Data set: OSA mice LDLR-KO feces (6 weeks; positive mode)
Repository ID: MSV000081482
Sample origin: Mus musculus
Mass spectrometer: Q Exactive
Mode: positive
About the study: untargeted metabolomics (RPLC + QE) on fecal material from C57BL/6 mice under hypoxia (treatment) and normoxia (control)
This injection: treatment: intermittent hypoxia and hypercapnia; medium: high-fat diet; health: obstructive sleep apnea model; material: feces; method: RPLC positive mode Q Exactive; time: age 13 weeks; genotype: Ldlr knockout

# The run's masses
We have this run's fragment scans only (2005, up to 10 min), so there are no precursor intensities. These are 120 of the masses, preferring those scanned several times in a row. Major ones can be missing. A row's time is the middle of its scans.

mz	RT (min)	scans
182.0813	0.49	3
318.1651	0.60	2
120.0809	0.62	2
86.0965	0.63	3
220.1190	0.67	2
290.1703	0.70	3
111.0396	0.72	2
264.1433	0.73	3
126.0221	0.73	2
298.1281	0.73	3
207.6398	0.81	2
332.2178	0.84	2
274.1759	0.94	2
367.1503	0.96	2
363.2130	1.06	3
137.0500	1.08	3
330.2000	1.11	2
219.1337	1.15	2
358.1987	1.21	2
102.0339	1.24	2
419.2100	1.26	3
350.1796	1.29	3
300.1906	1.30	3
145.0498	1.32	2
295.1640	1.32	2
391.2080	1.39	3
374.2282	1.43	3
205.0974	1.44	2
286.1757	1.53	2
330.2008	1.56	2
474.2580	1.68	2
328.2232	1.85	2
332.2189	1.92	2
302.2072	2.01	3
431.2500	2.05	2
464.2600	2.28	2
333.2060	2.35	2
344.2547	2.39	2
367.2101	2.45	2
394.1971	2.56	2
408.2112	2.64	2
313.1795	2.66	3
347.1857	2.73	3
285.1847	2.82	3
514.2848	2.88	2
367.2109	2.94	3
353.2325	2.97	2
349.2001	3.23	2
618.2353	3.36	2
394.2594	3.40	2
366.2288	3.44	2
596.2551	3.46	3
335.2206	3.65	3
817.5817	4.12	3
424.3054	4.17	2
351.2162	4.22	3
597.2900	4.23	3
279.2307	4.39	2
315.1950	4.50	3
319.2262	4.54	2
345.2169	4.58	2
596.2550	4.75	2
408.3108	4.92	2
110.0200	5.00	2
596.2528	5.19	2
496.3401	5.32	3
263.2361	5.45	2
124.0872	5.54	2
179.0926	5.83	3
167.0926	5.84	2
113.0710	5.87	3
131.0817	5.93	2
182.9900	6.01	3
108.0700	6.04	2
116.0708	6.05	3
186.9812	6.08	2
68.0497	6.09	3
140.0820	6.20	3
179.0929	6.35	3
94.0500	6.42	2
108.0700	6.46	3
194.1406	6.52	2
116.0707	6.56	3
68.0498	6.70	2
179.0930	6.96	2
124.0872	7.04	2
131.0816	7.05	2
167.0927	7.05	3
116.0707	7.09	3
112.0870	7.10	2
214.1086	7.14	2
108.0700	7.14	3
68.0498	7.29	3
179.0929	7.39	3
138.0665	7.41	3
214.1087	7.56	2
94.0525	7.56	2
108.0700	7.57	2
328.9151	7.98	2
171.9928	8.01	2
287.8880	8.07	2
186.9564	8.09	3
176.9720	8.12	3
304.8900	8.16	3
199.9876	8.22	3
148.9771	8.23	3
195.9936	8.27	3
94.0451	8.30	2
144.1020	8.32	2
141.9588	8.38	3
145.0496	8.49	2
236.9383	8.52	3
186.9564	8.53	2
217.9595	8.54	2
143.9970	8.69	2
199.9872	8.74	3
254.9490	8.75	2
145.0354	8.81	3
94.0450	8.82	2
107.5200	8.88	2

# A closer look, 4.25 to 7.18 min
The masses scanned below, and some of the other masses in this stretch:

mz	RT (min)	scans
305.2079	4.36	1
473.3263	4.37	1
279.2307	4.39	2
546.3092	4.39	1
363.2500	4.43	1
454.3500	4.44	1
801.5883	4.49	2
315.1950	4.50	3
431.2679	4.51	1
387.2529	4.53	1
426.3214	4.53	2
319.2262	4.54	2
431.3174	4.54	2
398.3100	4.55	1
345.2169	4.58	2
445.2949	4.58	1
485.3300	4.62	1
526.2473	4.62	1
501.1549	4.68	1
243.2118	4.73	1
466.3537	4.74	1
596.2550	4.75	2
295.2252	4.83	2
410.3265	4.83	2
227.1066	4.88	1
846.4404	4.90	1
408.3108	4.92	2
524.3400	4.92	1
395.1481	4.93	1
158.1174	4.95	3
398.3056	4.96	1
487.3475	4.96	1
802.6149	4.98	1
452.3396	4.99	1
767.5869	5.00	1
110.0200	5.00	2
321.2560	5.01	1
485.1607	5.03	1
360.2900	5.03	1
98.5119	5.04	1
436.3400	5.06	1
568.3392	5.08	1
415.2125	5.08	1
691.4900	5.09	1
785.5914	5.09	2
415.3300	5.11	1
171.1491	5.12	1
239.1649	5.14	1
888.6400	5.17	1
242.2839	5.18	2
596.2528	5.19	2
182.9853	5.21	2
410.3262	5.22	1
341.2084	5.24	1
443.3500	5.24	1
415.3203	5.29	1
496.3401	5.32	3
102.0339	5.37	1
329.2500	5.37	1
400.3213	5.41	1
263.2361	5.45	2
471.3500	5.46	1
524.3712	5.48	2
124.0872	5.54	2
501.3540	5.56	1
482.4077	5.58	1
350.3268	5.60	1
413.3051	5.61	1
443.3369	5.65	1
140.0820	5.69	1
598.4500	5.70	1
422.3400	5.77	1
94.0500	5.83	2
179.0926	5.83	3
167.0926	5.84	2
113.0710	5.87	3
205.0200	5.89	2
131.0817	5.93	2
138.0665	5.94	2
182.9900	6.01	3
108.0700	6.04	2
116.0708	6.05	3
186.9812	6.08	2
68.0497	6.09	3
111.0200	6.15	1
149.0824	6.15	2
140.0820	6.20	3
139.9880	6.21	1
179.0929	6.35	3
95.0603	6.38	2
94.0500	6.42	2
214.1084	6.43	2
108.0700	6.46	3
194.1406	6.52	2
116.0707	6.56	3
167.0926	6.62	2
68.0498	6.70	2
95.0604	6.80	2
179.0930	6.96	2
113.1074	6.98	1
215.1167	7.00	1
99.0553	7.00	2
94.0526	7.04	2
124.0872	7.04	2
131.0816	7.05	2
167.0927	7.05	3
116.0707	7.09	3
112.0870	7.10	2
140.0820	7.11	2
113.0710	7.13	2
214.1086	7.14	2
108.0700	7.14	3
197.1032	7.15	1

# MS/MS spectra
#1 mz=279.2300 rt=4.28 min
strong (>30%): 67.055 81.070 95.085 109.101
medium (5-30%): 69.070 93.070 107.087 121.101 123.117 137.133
Lipid FA 18:3 (C18H30O2, [M+H]+), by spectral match. Belongs to fatty acid.

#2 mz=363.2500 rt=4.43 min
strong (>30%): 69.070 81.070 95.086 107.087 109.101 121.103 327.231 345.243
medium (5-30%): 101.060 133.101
Tentative composition C20H36NaO4+. (p = 0.55).
Possible structures for C20H36O4 [M+Na]+ (probability): 11-deoxy Prostaglandin F1-beta, CCCCCC(O)C=CC1CCC(O)C1CCCCCCC(=O)O (14%) | none of these (86%)

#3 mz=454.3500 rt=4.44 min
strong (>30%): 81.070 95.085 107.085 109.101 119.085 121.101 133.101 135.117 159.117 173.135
Level 3: related to the [M+NH4]+ ion of a known compound, CCC1C(O)C2C(CC(O)C3(C)C(C(C)CC(C)C(=O)O)CCC23)C2(C)CCC(O)CC12, with -CH2 (-14.0157 Da). Formula C26H44O5, [M+NH4]+. The link is tentative.

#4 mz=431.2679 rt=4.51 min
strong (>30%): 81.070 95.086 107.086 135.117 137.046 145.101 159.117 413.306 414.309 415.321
By mass alone: 159.117 C12H15+, 145.101 C11H13+, 107.086 C8H11+, 95.086 C7H11+, 81.070 C6H9+. Formula: undetermined. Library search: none.

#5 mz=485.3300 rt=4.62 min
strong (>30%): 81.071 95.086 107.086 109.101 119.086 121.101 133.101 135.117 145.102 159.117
The ion is C30H45O5+. (p = 1.00) Likely class: Prenol lipids.

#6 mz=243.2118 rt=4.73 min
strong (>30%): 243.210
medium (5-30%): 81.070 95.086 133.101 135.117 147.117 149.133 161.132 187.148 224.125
By mass alone: 149.133 C11H17+, 147.117 C11H15+, 135.117 C10H15+, 95.086 C7H11+, 81.070 C6H9+. Formula: undetermined. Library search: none.

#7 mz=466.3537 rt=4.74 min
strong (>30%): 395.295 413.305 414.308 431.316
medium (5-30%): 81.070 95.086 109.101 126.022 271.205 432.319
Level 3: related to the [M+NH4]+ ion of ChenoDeoxyCholic acid, CC(CCC(=O)O)C1CCC2C3C(O)CC4CC(O)CCC4(C)C3CCC12C, with +C3H4O (+56.0262 Da). Likely C27H44O5, observed as [M+NH4]+. Treat the relationship as a lead only.

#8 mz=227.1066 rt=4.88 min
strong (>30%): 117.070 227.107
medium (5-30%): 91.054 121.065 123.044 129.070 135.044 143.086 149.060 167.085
Neutral losses: C2H4O2 to 167.085, C6H6 to 149.060. [M+H]+ of C15H14O2; best candidate, uncertain: Pinosylvin methyl ether, COc1cc(O)cc(C=Cc2ccccc2)c1. (p = 0.57). Likely class: Stilbenes.
Possible structures for C15H14O2 [M+H]+ (probability): Pinosylvin methyl ether, COc1cc(O)cc(C=Cc2ccccc2)c1 (57%) | C=C1C(OC)=CC(=O)C1C=Cc1ccccc1 (4%) | 5-methoxy-2-[(E)-2-phenylethenyl]phenol, COc1ccc(C=Cc2ccccc2)c(O)c1 (3%) | none of these (36%)

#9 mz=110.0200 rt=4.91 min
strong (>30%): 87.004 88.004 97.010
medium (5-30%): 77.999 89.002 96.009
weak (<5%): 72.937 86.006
Reads as inorganic or metal-containing ion. (p = 0.91)

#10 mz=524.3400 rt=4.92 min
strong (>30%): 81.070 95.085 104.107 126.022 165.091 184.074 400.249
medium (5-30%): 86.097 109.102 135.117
By mass alone: 135.117 C10H15+, 104.107 C5H14NO+, 95.085 C7H11+, 86.097 C5H12N+, 81.070 C6H9+. Formula: undetermined. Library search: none. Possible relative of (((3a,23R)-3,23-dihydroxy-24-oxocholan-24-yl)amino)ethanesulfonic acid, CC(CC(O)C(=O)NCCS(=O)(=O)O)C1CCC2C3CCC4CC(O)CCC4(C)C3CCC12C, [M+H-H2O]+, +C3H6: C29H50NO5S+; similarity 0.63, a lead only.

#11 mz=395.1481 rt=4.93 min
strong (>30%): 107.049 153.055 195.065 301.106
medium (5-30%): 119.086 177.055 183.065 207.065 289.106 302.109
Ion C23H23O6+, likely [M+H]+ of C23H22O6; structure open. (p = 1.00). Likely class: Diarylheptanoids.
Possible structures for C23H22O6 [M+H]+ (probability): COc1cc(O)c(Cc2ccccc2O)c(O)c1C(=O)CCc1ccc(O)cc1 (47%) | none of these (53%)

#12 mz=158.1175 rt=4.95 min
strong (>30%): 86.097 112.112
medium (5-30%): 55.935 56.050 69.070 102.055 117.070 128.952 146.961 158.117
Neutral losses: CH2O2 to 112.112, C4H8 to 102.055. Ion C8H16NO2+, likely [M+H]+ of C8H15NO2; structure open. (p = 0.86)

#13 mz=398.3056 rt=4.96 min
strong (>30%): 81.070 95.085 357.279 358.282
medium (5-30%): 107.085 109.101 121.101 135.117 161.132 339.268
Tentative composition C26H40NO2+. (p = 0.65).
Possible structures for C26H43NO4 [M+H-2H2O]+ (probability): CC(=O)NC1CC2CC(O)CCC2(C)C2CCC3(C)C(C(C)CCC(=O)O)CCC3C12 (10%) | CC(=O)NC1CCC2(C)C(C1)CC(O)C1C2CCC2(C)C(C(C)CCC(=O)O)CCC12 (in silico) (7%) | none of these (83%)

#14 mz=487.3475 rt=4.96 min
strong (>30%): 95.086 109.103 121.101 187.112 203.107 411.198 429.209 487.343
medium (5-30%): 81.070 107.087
By mass alone: 121.101 C9H13+, 107.087 C8H11+, 95.086 C7H11+, 81.070 C6H9+. Formula: undetermined. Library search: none.

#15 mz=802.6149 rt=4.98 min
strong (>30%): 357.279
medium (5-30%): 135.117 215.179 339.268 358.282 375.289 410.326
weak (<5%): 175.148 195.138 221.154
Tentative composition C48H84NO8+. This ion alone may not settle the call. (p = 0.81)

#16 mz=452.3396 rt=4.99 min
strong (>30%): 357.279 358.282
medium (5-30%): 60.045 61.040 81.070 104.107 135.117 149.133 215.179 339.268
Ion C26H46NO5+, likely [M+NH4]+ of C26H42O5; structure open. (p = 0.94). Likely class: Steroids and steroid derivatives.
Possible structures for C26H42O5 [M+NH4]+ (probability): CC(=O)OC1CC2CC(O)CCC2(C)C2CCC3(C)C(C(C)CCC(=O)O)CCC3C12 (11%) | CC(=O)OC1CCC2(C)C(CCC3C2CC(O)C2(C)C(C(C)CCC(=O)O)CCC32)C1 (10%) | CC(=O)OC1CCC2(C)C(C1)CC(O)C1C2CCC2(C)C(C(C)CCC(=O)O)CCC12 (9%) | CC(=O)OC1CC2C(CCC3CC(O)CCC32C)C2CCC(C(C)CCC(=O)O)C12C (5%) | none of these (65%)

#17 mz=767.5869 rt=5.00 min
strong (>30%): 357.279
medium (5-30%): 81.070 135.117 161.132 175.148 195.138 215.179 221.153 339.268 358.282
The ion is C48H79O7+. This ion alone may not settle the call. (p = 0.91)

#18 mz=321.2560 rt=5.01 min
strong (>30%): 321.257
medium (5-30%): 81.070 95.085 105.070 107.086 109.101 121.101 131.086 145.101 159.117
Tentative composition C24H33+. (p = 0.56)

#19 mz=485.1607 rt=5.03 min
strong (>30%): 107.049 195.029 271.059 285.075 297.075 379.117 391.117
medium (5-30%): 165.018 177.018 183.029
Ion C29H25O7+, likely [M+H]+ of C29H24O7; structure open. (p = 0.98) Likely class: Diarylheptanoids.

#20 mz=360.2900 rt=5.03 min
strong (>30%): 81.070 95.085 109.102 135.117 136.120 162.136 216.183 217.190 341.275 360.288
By mass alone: 135.117 C10H15+, 95.085 C7H11+, 81.070 C6H9+. Formula: undetermined. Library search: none.

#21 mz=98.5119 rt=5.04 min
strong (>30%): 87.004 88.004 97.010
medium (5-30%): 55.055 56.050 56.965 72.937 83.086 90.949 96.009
Formula: undetermined. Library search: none.

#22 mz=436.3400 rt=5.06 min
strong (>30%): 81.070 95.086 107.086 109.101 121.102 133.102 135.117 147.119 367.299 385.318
Tentative composition C26H46NO4+.

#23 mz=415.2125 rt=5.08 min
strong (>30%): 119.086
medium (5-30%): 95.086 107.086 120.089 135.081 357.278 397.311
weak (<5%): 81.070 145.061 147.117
Ion C24H31O6+, likely [M+H]+ of C24H30O6; structure open. (p = 0.70)

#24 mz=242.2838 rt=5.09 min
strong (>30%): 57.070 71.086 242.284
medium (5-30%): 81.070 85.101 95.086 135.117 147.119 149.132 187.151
The ion is C16H36N+.

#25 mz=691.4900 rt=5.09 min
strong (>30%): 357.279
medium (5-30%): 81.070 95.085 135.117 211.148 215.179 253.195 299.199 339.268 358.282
By mass alone: 135.117 C10H15+, 95.085 C7H11+, 81.070 C6H9+. Candidate ion formulas, none certain: C39H67N2O8+ 0.11. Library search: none.

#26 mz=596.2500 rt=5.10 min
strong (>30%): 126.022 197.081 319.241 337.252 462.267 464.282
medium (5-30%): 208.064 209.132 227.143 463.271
[M+H]+ of C26H45NO10S2; a weak lead is 3-Sulfocholyltaurine, CC(CCC(=O)NCCS(=O)(=O)O)C1CCC2C3C(O)CC4CC(OS(=O)(=O)O)CCC4(C)C3CC(O)C12C or something close to it. (p = 0.52). Likely class: Steroids and steroid derivatives.
Possible structures for C26H45NO10S2 [M+H]+ (probability): 3-Sulfocholyltaurine, CC(CCC(=O)NCCS(=O)(=O)O)C1CCC2C3C(O)CC4CC(OS(=O)(=O)O)CCC4(C)C3CC(O)C12C (17%) | CC(CCC(=O)NCCS(=O)(=O)O)C1CCC2C3C(OS(=O)(=O)O)CC4CC(O)CCC4(C)C3CC(O)C12C (9%) | CC(CCC(=O)NCCS(=O)(=O)O)C1CCC2C3C(OS(=O)(=O)O)C(O)C4CC(O)CCC4(C)C3CCC12C (5%) | none of these (69%)

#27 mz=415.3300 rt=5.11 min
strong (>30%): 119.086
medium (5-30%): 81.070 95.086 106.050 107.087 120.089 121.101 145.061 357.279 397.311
By mass alone: 121.101 C9H13+, 119.086 C9H11+, 106.050 C3H8NO3+, 95.086 C7H11+, 81.070 C6H9+. Formula: undetermined. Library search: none.

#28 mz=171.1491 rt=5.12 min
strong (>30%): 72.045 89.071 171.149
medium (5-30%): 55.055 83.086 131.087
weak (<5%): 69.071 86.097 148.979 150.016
Ion C9H19N2O+, likely [M+H]+ of C9H18N2O; structure open. (p = 0.88).
Possible structures for C9H18N2O [M+H]+ (probability): 3-Cyclohexyl-1,1-dimethylurea, CN(C)C(=O)NC1CCCCC1 (15%) | none of these (85%)

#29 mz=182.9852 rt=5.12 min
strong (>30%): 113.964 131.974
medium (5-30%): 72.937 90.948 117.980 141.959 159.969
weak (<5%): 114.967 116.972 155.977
Reads as inorganic or metal-containing ion. (p = 0.80)

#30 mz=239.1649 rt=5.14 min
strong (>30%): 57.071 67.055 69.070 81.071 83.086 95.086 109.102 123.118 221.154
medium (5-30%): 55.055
Neutral losses: H2O to 221.154. The ion is C14H23O3+. (p = 1.00)

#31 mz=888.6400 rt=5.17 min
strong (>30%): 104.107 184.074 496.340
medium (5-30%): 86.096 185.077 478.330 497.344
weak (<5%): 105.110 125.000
By mass alone: 104.107 C5H14NO+, 86.096 C5H12N+. Formula: undetermined. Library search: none.

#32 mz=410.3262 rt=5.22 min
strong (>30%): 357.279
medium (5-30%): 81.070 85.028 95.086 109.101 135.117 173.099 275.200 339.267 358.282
The ion is C24H44NO4+. (p = 1.00) Likely class: Steroids and steroid derivatives.

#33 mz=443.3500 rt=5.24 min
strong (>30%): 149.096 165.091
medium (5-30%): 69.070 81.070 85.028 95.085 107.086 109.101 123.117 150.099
Level 3: related to the [M+H]+ ion of 11-oxo-alpha-amyrin, CC1CCC2(C)CCC3(C)C(=CC(=O)C4C5(C)CCC(O)C(C)(C)C5CCC43C)C2C1C, with +O -CH2 (+1.9793 Da). That gives C29H46O3 ([M+H]+). The link is tentative.

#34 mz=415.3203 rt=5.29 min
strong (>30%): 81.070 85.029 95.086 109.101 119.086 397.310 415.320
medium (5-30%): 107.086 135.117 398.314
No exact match. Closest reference: cholestan-6-oxo-3,5-diol (LMST01010126), CC(C)CCCC(C)C1CCC2C3CC(=O)C4(O)CC(O)CCC4(C)C3CCC12C ([M+H-H2O]+ 401.3414), shifted by +13.9793 (+O -H2). That gives C27H43O3+. Treat the relationship as a lead only.

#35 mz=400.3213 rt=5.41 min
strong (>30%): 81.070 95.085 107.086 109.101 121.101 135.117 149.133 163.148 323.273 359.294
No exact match. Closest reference: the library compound, CC(CCC(=O)O)C1CCC2C3CCC4CC(NCC(=O)O)CCC4(C)C3CCC12C ([M+H]+ 434.3265), shifted by -34.0055 (-H2O2). That gives C26H41NO2 ([M+H]+). The scaffold is a hypothesis.

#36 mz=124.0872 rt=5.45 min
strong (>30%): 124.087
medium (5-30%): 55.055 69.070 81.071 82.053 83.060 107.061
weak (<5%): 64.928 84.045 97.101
Neutral losses: NH3 to 107.061. The ion is C6H10N3+. (p = 0.99)

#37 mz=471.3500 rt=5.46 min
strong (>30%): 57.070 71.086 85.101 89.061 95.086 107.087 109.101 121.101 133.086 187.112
The ion is C30H47O4+. (p = 1.00).
Possible structures for C30H46O4 [M+H]+ (probability): enoxolone, CC1(C(=O)O)CCC2(C)CCC3(C)C(=CC(=O)C4C5(C)CCC(O)C(C)(C)C5CCC43C)C2C1 (11%) | Koetjapic acid, C=C(C)C1CCC2(C)C(CC=C3C4CC(C)(C(=O)O)CCC4(C)CCC32C)C1(C)CCC(=O)O (9%) | C=C(C)C1CCC2(C(=O)O)CCC3(C)C(CCC4C(C)(CCC(=O)O)C(C(=C)C)CCC43C)C12 (6%) | none of these (74%)

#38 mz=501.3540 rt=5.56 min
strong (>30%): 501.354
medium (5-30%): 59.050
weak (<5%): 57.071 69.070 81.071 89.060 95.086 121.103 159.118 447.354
Ion C29H50NaO5+, likely [M+Na]+ of C29H50O5; structure open. (p = 0.91) Likely class: Prenol lipids. This ion alone may not settle the call.

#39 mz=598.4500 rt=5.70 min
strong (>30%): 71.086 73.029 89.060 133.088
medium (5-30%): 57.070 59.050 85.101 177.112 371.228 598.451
The ion is C30H64NO10+. (p = 0.99) Likely class: Carboxylic acids and derivatives.

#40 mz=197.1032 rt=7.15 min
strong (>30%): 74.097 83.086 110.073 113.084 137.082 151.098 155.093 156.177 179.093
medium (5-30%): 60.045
Ion C8H13N4O2+, likely [M+H]+ of C8H12N4O2; structure open. (p = 0.91)

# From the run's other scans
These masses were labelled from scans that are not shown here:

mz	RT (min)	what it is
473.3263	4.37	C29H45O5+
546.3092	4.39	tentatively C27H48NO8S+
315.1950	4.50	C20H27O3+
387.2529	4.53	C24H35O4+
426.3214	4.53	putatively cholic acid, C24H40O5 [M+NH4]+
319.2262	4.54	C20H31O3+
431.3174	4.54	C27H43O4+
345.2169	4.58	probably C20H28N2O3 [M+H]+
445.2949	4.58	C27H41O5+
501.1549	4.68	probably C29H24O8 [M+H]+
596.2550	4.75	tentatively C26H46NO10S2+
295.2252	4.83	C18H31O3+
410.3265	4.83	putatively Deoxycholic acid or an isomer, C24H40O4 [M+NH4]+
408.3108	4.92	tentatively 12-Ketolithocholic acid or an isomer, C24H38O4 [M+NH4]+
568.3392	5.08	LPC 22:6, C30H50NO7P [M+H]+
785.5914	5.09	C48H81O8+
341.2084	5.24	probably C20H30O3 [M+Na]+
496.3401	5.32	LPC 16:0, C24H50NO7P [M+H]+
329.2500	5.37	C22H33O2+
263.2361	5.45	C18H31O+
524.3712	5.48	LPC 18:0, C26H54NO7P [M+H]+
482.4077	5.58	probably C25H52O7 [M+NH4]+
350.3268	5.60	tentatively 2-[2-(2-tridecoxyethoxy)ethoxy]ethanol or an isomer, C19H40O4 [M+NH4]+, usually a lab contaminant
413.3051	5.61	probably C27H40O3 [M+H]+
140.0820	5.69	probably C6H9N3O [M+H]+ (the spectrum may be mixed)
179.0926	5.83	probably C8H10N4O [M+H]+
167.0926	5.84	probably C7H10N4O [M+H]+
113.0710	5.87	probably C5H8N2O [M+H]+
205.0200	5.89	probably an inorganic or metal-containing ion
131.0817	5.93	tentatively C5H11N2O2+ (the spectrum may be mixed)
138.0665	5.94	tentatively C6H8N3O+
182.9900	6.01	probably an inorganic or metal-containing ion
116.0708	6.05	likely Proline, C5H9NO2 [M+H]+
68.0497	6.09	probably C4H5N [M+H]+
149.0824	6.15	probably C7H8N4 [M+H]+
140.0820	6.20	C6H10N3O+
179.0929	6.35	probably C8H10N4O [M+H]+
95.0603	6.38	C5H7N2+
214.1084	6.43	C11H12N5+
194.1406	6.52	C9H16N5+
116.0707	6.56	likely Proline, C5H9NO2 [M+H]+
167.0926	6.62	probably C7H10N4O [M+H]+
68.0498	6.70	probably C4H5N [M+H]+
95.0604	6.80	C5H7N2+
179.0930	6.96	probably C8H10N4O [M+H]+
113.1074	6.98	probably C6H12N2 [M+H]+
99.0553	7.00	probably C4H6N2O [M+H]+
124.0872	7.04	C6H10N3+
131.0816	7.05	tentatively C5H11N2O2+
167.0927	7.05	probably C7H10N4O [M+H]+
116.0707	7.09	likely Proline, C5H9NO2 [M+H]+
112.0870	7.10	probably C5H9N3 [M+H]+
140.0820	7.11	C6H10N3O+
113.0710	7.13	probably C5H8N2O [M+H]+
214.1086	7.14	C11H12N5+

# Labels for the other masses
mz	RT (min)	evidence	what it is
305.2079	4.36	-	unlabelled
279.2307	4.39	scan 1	putatively FA 18:3, C18H30O2 [M+H]+
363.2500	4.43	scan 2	tentatively C20H36NaO4+
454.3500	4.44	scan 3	probably C26H44O5 [M+NH4]+
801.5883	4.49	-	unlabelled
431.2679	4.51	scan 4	unlabelled
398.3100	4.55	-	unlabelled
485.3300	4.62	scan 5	C30H45O5+
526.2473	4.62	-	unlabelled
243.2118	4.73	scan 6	unlabelled
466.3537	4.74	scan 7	probably C27H44O5 [M+NH4]+
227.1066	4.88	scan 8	tentatively Pinosylvin methyl ether, C15H14O2 [M+H]+
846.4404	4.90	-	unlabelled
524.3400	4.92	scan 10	unlabelled
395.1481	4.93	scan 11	probably C23H22O6 [M+H]+
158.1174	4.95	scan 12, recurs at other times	probably C8H15NO2 [M+H]+ (perhaps background, or a peak's tail)
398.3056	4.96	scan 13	tentatively C26H40NO2+
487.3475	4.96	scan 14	unlabelled
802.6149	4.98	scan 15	tentatively C48H84NO8+
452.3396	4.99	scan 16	probably C26H42O5 [M+NH4]+
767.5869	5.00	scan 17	probably C48H79O7+
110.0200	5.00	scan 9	probably an inorganic or metal-containing ion
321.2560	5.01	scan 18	tentatively C24H33+
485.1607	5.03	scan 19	probably C29H24O7 [M+H]+
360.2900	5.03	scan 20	unlabelled
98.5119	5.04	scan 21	unlabelled
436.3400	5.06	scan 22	tentatively C26H46NO4+
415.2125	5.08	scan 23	probably C24H30O6 [M+H]+
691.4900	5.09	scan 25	unlabelled
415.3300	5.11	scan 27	unlabelled
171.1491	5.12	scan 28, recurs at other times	probably C9H18N2O [M+H]+ (perhaps background, or a peak's tail)
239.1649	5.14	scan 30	C14H23O3+
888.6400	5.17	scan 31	unlabelled
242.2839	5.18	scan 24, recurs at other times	probably C16H36N+ (perhaps background, or a peak's tail)
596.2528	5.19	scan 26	tentatively 3-Sulfocholyltaurine or an isomer, C26H45NO10S2 [M+H]+
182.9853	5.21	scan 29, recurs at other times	probably an inorganic or metal-containing ion (perhaps background, or a peak's tail)
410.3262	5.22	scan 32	C24H44NO4+
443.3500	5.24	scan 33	probably C29H46O3 [M+H]+
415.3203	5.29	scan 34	C27H43O3+
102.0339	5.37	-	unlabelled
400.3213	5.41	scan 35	probably C26H41NO2 [M+H]+
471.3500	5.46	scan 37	C30H47O4+
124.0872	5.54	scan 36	C6H10N3+
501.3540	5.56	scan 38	probably C29H50O5 [M+Na]+
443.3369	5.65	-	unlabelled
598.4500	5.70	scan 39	C30H64NO10+
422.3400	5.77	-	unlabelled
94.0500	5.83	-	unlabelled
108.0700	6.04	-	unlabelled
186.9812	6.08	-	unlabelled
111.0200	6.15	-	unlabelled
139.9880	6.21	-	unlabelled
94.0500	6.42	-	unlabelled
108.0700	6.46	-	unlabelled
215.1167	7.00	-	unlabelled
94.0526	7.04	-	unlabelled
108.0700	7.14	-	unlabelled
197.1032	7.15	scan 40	probably C8H12N4O2 [M+H]+